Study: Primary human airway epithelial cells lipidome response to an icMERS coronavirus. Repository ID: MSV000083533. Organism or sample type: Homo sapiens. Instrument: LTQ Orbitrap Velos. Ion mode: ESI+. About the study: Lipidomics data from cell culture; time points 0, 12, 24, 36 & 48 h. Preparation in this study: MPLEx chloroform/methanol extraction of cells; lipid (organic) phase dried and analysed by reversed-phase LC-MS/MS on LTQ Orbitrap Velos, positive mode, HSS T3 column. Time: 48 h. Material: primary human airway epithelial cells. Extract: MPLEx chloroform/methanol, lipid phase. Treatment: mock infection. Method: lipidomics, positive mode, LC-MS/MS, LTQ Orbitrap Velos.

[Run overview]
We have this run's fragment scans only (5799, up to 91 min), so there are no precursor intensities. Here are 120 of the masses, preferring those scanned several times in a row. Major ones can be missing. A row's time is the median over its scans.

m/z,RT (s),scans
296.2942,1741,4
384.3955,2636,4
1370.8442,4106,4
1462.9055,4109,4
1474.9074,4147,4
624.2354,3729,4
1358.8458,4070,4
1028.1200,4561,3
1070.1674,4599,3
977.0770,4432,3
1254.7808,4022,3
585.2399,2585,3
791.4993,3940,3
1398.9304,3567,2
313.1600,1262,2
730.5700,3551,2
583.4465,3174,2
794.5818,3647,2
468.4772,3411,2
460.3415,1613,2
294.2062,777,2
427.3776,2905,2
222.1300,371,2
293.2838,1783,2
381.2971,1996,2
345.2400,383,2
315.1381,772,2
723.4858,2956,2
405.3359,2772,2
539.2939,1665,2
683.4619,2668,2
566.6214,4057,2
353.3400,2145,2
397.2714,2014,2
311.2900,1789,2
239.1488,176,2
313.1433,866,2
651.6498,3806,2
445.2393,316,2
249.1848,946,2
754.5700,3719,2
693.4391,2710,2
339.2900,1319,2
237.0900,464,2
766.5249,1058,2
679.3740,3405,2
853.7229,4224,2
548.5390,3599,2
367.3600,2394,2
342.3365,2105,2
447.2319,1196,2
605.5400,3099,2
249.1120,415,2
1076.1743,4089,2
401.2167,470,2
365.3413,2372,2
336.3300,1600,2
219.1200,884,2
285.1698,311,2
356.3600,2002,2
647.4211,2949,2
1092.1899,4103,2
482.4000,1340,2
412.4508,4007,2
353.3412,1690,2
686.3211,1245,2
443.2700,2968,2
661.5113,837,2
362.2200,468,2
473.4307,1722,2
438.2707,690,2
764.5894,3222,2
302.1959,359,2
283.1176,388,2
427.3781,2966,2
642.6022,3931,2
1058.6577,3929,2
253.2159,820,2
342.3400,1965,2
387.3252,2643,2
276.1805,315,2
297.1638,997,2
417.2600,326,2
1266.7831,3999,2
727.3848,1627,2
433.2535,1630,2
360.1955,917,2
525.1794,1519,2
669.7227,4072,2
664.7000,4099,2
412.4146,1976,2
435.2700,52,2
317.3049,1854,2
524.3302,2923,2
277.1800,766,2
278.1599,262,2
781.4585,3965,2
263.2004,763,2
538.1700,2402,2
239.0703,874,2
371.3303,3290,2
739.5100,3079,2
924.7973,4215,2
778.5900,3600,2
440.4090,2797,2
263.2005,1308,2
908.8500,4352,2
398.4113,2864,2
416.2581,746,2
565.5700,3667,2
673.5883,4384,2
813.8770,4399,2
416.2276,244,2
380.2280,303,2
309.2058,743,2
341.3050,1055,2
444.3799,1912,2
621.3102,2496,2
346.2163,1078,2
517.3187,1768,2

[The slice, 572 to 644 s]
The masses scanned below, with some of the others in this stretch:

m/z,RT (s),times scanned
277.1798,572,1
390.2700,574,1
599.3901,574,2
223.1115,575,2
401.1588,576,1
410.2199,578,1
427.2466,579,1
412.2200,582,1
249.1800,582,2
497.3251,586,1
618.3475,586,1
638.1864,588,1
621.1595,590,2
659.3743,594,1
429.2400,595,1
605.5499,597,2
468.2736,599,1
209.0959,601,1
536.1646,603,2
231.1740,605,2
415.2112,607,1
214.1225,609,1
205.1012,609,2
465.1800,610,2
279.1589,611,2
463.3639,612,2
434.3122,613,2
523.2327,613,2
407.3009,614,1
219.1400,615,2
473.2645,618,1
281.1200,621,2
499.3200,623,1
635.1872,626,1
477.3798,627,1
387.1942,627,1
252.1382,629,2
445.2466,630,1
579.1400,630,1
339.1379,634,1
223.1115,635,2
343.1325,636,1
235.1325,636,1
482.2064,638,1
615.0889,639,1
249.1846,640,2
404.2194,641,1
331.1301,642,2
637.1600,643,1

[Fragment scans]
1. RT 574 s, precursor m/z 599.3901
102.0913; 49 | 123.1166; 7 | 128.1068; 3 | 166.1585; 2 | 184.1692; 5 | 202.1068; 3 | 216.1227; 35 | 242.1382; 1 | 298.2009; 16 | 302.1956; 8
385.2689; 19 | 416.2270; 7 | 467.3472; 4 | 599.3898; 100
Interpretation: By mass alone: 123.1166 C9H15+, 102.0913 C5H12NO+. Formula candidates: C31H55N2O9+, score 0.47. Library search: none.

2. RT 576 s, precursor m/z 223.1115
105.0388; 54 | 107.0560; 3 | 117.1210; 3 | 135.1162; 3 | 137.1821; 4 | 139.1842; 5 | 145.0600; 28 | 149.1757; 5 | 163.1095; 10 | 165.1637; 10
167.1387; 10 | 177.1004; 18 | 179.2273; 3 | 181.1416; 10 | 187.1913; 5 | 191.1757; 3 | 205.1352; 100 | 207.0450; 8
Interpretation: Ion formula C16H15O+; adduct and structure open. A better scan would help confirm this. Some main peaks are unassigned, so the spectrum may be mixed.

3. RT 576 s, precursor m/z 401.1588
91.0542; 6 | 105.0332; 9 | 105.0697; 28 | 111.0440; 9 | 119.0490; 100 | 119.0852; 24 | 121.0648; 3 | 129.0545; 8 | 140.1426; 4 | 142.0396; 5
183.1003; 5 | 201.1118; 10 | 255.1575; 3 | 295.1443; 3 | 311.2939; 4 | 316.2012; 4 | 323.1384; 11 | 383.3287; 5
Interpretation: By mass alone: 129.0545 C6H9O3+, 119.0852 C9H11+, 111.0440 C6H7O2+, 105.0697 C8H9+, 91.0542 C7H7+. No confident formula. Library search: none.

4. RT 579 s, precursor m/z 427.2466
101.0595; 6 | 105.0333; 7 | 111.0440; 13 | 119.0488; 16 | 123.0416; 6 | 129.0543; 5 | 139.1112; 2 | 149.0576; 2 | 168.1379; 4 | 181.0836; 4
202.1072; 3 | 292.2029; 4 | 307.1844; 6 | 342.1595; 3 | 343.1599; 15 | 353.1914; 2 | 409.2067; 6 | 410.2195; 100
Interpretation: Neutral losses: NH3 to 410.2195. By mass alone: 111.0440 C6H7O2+. No confident formula. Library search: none.

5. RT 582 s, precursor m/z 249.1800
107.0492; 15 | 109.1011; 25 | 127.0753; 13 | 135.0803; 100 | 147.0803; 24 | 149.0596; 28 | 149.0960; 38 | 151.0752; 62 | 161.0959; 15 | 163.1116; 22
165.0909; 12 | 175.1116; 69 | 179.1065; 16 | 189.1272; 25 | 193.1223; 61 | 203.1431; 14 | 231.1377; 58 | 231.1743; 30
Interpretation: No confident formula. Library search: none.

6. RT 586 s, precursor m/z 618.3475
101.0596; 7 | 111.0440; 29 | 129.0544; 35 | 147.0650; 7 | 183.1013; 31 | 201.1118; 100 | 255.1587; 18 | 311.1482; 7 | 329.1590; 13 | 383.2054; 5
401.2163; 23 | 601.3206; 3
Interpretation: Likely (AA-BD)3 cyclic, O=C1CCCCC(=O)OCCCCOC(=O)CCCCC(=O)OCCCCOC(=O)CCCCC(=O)OCCCCO1 (C30H48O12, [M+NH4]+). (p = 0.82). Likely class: Carboxylic acids and derivatives.
Annotated peaks:
  101.0596 C5H9O2+
  111.0440 C6H7O2+
  129.0544 C6H9O3+
  147.0650 C6H11O4+
  183.1013 C10H15O3+
  201.1118 C10H17O4+
  255.1587 C14H23O4+
  311.1482 C16H23O6+
  329.1590 C16H25O7+
  383.2054 C20H31O7+
  401.2163 C20H33O8+
Chance of each structure for C30H48O12 [M+NH4]+:
  0.82 (AA-BD)3 cyclic, O=C1CCCCC(=O)OCCCCOC(=O)CCCCC(=O)OCCCCOC(=O)CCCCC(=O)OCCCCO1
  0.18 something else

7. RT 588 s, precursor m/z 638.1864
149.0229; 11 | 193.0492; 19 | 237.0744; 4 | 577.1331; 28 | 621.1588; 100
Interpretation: Tentative composition C32H32NO13+. (p = 0.52).
Annotated peaks:
  149.0229 C8H5O3+
  193.0492 C10H9O4+
  237.0744 C12H13O5+
  577.1331 C30H25O12+ (C2H7NO lost)
  621.1588 C32H29O13+ (NH3 lost)

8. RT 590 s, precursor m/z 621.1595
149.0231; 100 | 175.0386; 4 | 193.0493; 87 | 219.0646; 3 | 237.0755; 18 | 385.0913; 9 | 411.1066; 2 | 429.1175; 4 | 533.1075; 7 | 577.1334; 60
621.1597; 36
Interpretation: Tentative composition C32H29O13+. This ion alone may not settle the call. (p = 0.69).
Annotated peaks:
  149.0231 C8H5O3+
  175.0386 C10H7O3+
  193.0493 C10H9O4+
  237.0755 C12H13O5+
  385.0913 C20H17O8+
  533.1075 C28H21O11+ (C4H8O2 lost)
  577.1334 C30H25O12+ (C2H4O lost)
  621.1597 C32H29O13+ (precursor)

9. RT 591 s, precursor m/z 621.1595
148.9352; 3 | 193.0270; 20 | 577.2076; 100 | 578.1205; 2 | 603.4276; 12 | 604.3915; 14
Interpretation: Tentative composition C32H29O13+. This ion alone may not settle the call. Some main peaks are unassigned, so the spectrum may be mixed.

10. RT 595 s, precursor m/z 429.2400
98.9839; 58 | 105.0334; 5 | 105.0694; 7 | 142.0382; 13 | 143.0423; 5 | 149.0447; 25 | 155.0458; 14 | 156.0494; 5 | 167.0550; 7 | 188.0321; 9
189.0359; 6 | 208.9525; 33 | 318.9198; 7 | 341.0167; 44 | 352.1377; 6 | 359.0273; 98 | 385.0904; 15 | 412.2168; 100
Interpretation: Reads as siloxane background ion. (p = 0.95)

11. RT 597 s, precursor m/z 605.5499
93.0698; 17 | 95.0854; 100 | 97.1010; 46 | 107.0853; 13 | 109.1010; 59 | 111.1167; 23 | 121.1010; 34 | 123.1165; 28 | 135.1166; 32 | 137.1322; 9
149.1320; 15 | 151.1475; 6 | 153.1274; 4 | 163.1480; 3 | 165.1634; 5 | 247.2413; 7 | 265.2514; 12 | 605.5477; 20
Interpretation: Ion formula C39H73O4+; adduct and structure open. (p = 1.00). Likely class: Glycerolipids.
Annotated peaks:
  93.0698 C7H9+
  95.0854 C7H11+
  97.1010 C7H13+
  107.0853 C8H11+
  109.1010 C8H13+
  111.1167 C8H15+
  121.1010 C9H13+
  123.1165 C9H15+
  135.1166 C10H15+
  137.1322 C10H17+
  149.1320 C11H17+
  151.1475 C11H19+
  153.1274 C10H17O+
  165.1634 C12H21+
  247.2413 C18H31+
  265.2514 C18H33O+
  605.5477 C39H73O4+ (precursor)

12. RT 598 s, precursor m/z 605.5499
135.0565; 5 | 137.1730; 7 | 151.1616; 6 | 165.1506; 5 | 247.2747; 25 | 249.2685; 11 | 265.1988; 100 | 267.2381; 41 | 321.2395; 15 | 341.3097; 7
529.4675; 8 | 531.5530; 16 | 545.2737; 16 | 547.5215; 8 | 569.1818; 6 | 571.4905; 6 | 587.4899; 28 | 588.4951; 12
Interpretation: Ion formula C39H73O4+; adduct and structure open. A better scan would help confirm this. Some main peaks are unassigned, so the spectrum may be mixed.

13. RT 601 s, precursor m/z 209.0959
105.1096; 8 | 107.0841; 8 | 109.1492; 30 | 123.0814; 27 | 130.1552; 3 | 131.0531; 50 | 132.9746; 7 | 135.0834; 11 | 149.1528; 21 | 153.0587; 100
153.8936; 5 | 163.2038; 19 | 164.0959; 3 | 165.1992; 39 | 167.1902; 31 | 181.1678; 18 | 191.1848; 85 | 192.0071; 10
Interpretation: Ion formula C15H13O+; adduct and structure open. A better scan would help confirm this. Some main peaks are unassigned, so the spectrum may be mixed.

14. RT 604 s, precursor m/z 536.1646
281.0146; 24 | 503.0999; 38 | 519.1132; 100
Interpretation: Reads as siloxane background ion. A better scan would help confirm this. (p = 0.93)

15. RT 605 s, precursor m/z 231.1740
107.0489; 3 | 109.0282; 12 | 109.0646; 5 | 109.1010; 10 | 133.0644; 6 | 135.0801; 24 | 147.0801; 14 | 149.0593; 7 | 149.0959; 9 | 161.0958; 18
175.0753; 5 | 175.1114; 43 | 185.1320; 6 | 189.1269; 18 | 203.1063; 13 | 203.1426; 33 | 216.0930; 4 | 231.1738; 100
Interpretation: Ion formula C16H23O+; adduct and structure open. (p = 0.99).
Annotated peaks:
  107.0489 C7H7O+
  109.0646 C7H9O+
  109.1010 C8H13+
  133.0644 C9H9O+ (C7H14 lost)
  135.0801 C9H11O+ (C7H12 lost)
  147.0801 C10H11O+ (C6H12 lost)
  149.0959 C10H13O+ (C6H10 lost)
  161.0958 C11H13O+ (C5H10 lost)
  175.1114 C12H15O+ (C4H8 lost)
  185.1320 C14H17+ (C2H6O lost)
  189.1269 C13H17O+ (C3H6 lost)
  203.1426 C14H19O+ (C2H4 lost)
  231.1738 C16H23O+ (precursor)

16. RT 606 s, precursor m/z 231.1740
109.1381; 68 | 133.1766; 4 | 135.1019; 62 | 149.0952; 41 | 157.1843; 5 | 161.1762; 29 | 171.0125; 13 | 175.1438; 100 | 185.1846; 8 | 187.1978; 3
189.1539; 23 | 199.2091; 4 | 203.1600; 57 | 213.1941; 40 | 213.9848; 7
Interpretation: Ion formula C16H23O+; adduct and structure open. A better scan would help confirm this. Some main peaks are unassigned, so the spectrum may be mixed.

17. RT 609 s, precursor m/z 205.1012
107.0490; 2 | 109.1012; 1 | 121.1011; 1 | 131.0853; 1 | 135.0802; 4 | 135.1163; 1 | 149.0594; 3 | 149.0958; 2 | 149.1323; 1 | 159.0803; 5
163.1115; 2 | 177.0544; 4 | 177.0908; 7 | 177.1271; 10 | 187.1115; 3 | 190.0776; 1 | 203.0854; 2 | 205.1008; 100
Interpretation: Tentative composition C16H13+. This ion alone may not settle the call.

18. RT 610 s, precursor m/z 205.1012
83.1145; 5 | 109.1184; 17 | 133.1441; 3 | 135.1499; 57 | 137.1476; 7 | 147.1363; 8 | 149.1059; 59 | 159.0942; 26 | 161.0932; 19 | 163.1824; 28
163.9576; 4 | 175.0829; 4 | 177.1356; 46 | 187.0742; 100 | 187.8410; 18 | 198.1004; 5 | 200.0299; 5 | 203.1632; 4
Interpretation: Tentative composition C16H13+. This ion alone may not settle the call. Some main peaks are unassigned, so the spectrum may be mixed.

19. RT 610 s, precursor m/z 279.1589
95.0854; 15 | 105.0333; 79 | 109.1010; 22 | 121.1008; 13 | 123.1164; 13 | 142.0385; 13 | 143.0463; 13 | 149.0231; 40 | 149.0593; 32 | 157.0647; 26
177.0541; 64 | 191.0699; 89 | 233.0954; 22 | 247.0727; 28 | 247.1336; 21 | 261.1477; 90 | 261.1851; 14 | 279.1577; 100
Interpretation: Ion formula C16H23O4+; adduct and structure open. (p = 0.99).
Annotated peaks:
  95.0854 C7H11+
  105.0333 C7H5O+
  109.1010 C8H13+
  121.1008 C9H13+
  123.1164 C9H15+
  149.0231 C8H5O3+
  149.0593 C9H9O2+
  177.0541 C10H9O3+
  191.0699 C11H11O3+ (C5H12O lost)
  247.1336 C15H19O3+ (CH4O lost)
  261.1477 C16H21O3+ (H2O lost)
  279.1577 C16H23O4+ (precursor)

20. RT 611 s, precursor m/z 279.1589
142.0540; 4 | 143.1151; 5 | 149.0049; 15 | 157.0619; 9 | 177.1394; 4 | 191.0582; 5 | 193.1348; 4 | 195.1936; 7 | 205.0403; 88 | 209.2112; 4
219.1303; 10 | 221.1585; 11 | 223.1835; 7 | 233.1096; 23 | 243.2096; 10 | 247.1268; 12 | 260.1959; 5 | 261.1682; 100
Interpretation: Ion formula C16H23O4+; adduct and structure open. A better scan would help confirm this. Some main peaks are unassigned, so the spectrum may be mixed.

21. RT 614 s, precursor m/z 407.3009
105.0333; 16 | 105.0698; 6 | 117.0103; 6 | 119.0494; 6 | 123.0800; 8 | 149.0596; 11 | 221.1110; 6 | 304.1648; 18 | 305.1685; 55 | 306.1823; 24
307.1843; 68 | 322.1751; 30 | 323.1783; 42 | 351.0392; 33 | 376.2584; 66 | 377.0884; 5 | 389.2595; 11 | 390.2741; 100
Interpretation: Tentative composition C22H39N4O3+.

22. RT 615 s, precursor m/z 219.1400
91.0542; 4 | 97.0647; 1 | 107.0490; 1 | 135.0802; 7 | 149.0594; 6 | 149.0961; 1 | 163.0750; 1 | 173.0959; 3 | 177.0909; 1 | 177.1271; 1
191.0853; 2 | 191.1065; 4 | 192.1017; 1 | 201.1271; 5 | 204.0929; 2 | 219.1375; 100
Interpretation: C14H19O2+; most likely C14H18O2 as [M+H]+. No structure assigned. (p = 0.78).
Annotated peaks:
  91.0542 C7H7+
  97.0647 C6H9O+
  107.0490 C7H7O+
  135.0802 C9H11O+ (C5H8O lost)
  149.0594 C9H9O2+ (C5H10 lost)
  149.0961 C10H13O+ (C4H6O lost)
  163.0750 C10H11O2+ (C4H8 lost)
  173.0959 C12H13O+ (C2H6O lost)
  177.0909 C11H13O2+ (C3H6 lost)
  177.1271 C12H17O+ (C2H2O lost)
  191.1065 C12H15O2+ (C2H4 lost)
  201.1271 C14H17O+ (H2O lost)
  219.1375 C14H19O2+ (precursor)

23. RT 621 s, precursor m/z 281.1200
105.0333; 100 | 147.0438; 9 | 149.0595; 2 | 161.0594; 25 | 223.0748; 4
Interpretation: Formula candidates: C15H21O3S+, score 0.80. Assuming C15H21O3S+: assigned product ions: 161.0594 C10H9O2+, 147.0438 C9H7O2+, 105.0333 C7H5O+. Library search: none.

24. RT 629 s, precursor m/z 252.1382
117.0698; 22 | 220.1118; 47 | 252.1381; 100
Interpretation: Ion formula C17H18NO+; adduct and structure open. (p = 1.00).
Annotated peaks:
  117.0698 C9H9+
  220.1118 C16H14N+ (CH4O lost)
  252.1381 C17H18NO+ (precursor)

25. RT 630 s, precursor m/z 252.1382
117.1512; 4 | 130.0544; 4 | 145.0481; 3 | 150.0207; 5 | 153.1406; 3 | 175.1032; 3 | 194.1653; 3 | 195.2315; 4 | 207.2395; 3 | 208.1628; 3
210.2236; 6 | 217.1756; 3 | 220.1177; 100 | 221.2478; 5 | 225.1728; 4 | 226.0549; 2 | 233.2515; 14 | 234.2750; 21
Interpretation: Ion formula C17H18NO+; adduct and structure open. A better scan would help confirm this. Some main peaks are unassigned, so the spectrum may be mixed.

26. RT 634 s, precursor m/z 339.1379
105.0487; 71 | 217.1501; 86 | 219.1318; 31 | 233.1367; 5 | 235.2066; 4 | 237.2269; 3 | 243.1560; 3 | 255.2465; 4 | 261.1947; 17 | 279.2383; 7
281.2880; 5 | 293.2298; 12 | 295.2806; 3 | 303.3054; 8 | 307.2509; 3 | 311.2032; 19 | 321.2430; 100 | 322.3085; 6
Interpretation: Ion formula C24H19O2+; adduct and structure open. A better scan would help confirm this. Some main peaks are unassigned, so the spectrum may be mixed.

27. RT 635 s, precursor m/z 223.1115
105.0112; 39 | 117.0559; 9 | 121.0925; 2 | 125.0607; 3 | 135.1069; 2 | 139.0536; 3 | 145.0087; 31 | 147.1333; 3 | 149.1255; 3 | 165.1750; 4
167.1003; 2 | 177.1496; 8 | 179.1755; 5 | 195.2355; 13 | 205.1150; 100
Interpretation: Ion formula C16H15O+; adduct and structure open. A better scan would help confirm this. Some main peaks are unassigned, so the spectrum may be mixed.

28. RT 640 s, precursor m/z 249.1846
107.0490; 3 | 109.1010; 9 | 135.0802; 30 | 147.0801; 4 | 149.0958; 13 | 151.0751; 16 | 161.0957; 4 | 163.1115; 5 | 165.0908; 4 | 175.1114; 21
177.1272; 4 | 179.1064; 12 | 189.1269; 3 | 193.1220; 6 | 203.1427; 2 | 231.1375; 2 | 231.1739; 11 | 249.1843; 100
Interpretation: Ion formula C16H25O2+; adduct and structure open. (p = 1.00).
Annotated peaks:
  107.0490 C7H7O+
  109.1010 C8H13+
  135.0802 C9H11O+
  147.0801 C10H11O+
  149.0958 C10H13O+
  151.0751 C9H11O2+ (C7H14 lost)
  161.0957 C11H13O+ (C5H12O lost)
  163.1115 C11H15O+ (C5H10O lost)
  165.0908 C10H13O2+ (C6H12 lost)
  175.1114 C12H15O+ (C4H10O lost)
  177.1272 C12H17O+ (C4H8O lost)
  179.1064 C11H15O2+ (C5H10 lost)
  189.1269 C13H17O+ (C3H8O lost)
  193.1220 C12H17O2+ (C4H8 lost)
  203.1427 C14H19O+ (C2H6O lost)
  231.1739 C16H23O+ (H2O lost)
  249.1843 C16H25O2+ (precursor)

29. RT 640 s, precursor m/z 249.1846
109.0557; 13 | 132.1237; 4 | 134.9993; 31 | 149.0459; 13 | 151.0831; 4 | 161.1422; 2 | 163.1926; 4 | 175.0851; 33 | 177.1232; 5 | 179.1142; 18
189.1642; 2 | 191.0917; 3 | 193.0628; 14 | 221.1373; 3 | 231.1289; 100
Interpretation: Ion formula C16H25O2+; adduct and structure open. A better scan would help confirm this. Some main peaks are unassigned, so the spectrum may be mixed.

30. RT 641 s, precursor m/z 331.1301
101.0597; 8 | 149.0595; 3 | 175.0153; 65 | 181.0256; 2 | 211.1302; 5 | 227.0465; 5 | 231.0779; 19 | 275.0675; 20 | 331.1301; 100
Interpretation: Tentative composition C15H24O6P+. (p = 0.50).
Annotated peaks:
  101.0597 C5H9O2+
  175.0153 C6H8O4P+
  227.0465 C10H12O4P+
  231.0779 C10H16O4P+
  275.0675 C11H16O6P+ (C4H8 lost)
  331.1301 C15H24O6P+ (precursor)
Chance of each structure for C15H23O6P [M+H]+:
  0.15 CCCCOP(=O)(OCC1(CO)COC1)Oc1ccccc1 (in silico)
  0.85 something else

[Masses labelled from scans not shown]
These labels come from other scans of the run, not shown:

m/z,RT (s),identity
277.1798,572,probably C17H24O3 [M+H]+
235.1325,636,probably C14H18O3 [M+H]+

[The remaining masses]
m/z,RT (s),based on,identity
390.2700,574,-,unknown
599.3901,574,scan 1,unknown
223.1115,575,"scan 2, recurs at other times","probably C16H15O+ (the spectrum may be mixed) (perhaps background, or a peak's tail)"
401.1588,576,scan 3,unknown
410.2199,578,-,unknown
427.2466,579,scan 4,unknown
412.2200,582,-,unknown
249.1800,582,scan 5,unknown
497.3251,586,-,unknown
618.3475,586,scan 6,"likely (AA-BD)3 cyclic, C30H48O12 [M+NH4]+, usually a lab contaminant"
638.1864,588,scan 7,tentatively C32H32NO13+
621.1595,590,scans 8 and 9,tentatively C32H29O13+
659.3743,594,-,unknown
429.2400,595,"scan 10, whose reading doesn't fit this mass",unknown
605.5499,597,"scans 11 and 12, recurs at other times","C39H73O4+ (perhaps background, or a peak's tail)"
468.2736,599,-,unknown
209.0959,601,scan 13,probably C15H13O+ (the spectrum may be mixed)
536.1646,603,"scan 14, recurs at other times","probably a siloxane background ion (perhaps background, or a peak's tail)"
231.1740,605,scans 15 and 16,C16H23O+
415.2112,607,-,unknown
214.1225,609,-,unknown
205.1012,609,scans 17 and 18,tentatively C16H13+
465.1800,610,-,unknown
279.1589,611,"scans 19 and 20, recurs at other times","C16H23O4+ (perhaps background, or a peak's tail)"
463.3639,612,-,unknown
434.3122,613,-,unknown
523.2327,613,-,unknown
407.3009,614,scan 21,tentatively C22H39N4O3+
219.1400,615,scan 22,probably C14H18O2 [M+H]+
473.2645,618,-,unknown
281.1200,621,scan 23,unknown
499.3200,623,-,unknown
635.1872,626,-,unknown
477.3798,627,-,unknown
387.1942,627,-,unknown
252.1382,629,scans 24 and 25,C17H18NO+
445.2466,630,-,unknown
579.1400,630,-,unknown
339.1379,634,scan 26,probably C24H19O2+ (the spectrum may be mixed)
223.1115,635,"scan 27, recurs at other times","probably C16H15O+ (the spectrum may be mixed) (perhaps background, or a peak's tail)"
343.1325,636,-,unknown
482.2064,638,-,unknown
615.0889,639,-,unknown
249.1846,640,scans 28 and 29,C16H25O2+
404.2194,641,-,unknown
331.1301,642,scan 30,tentatively C15H24O6P+
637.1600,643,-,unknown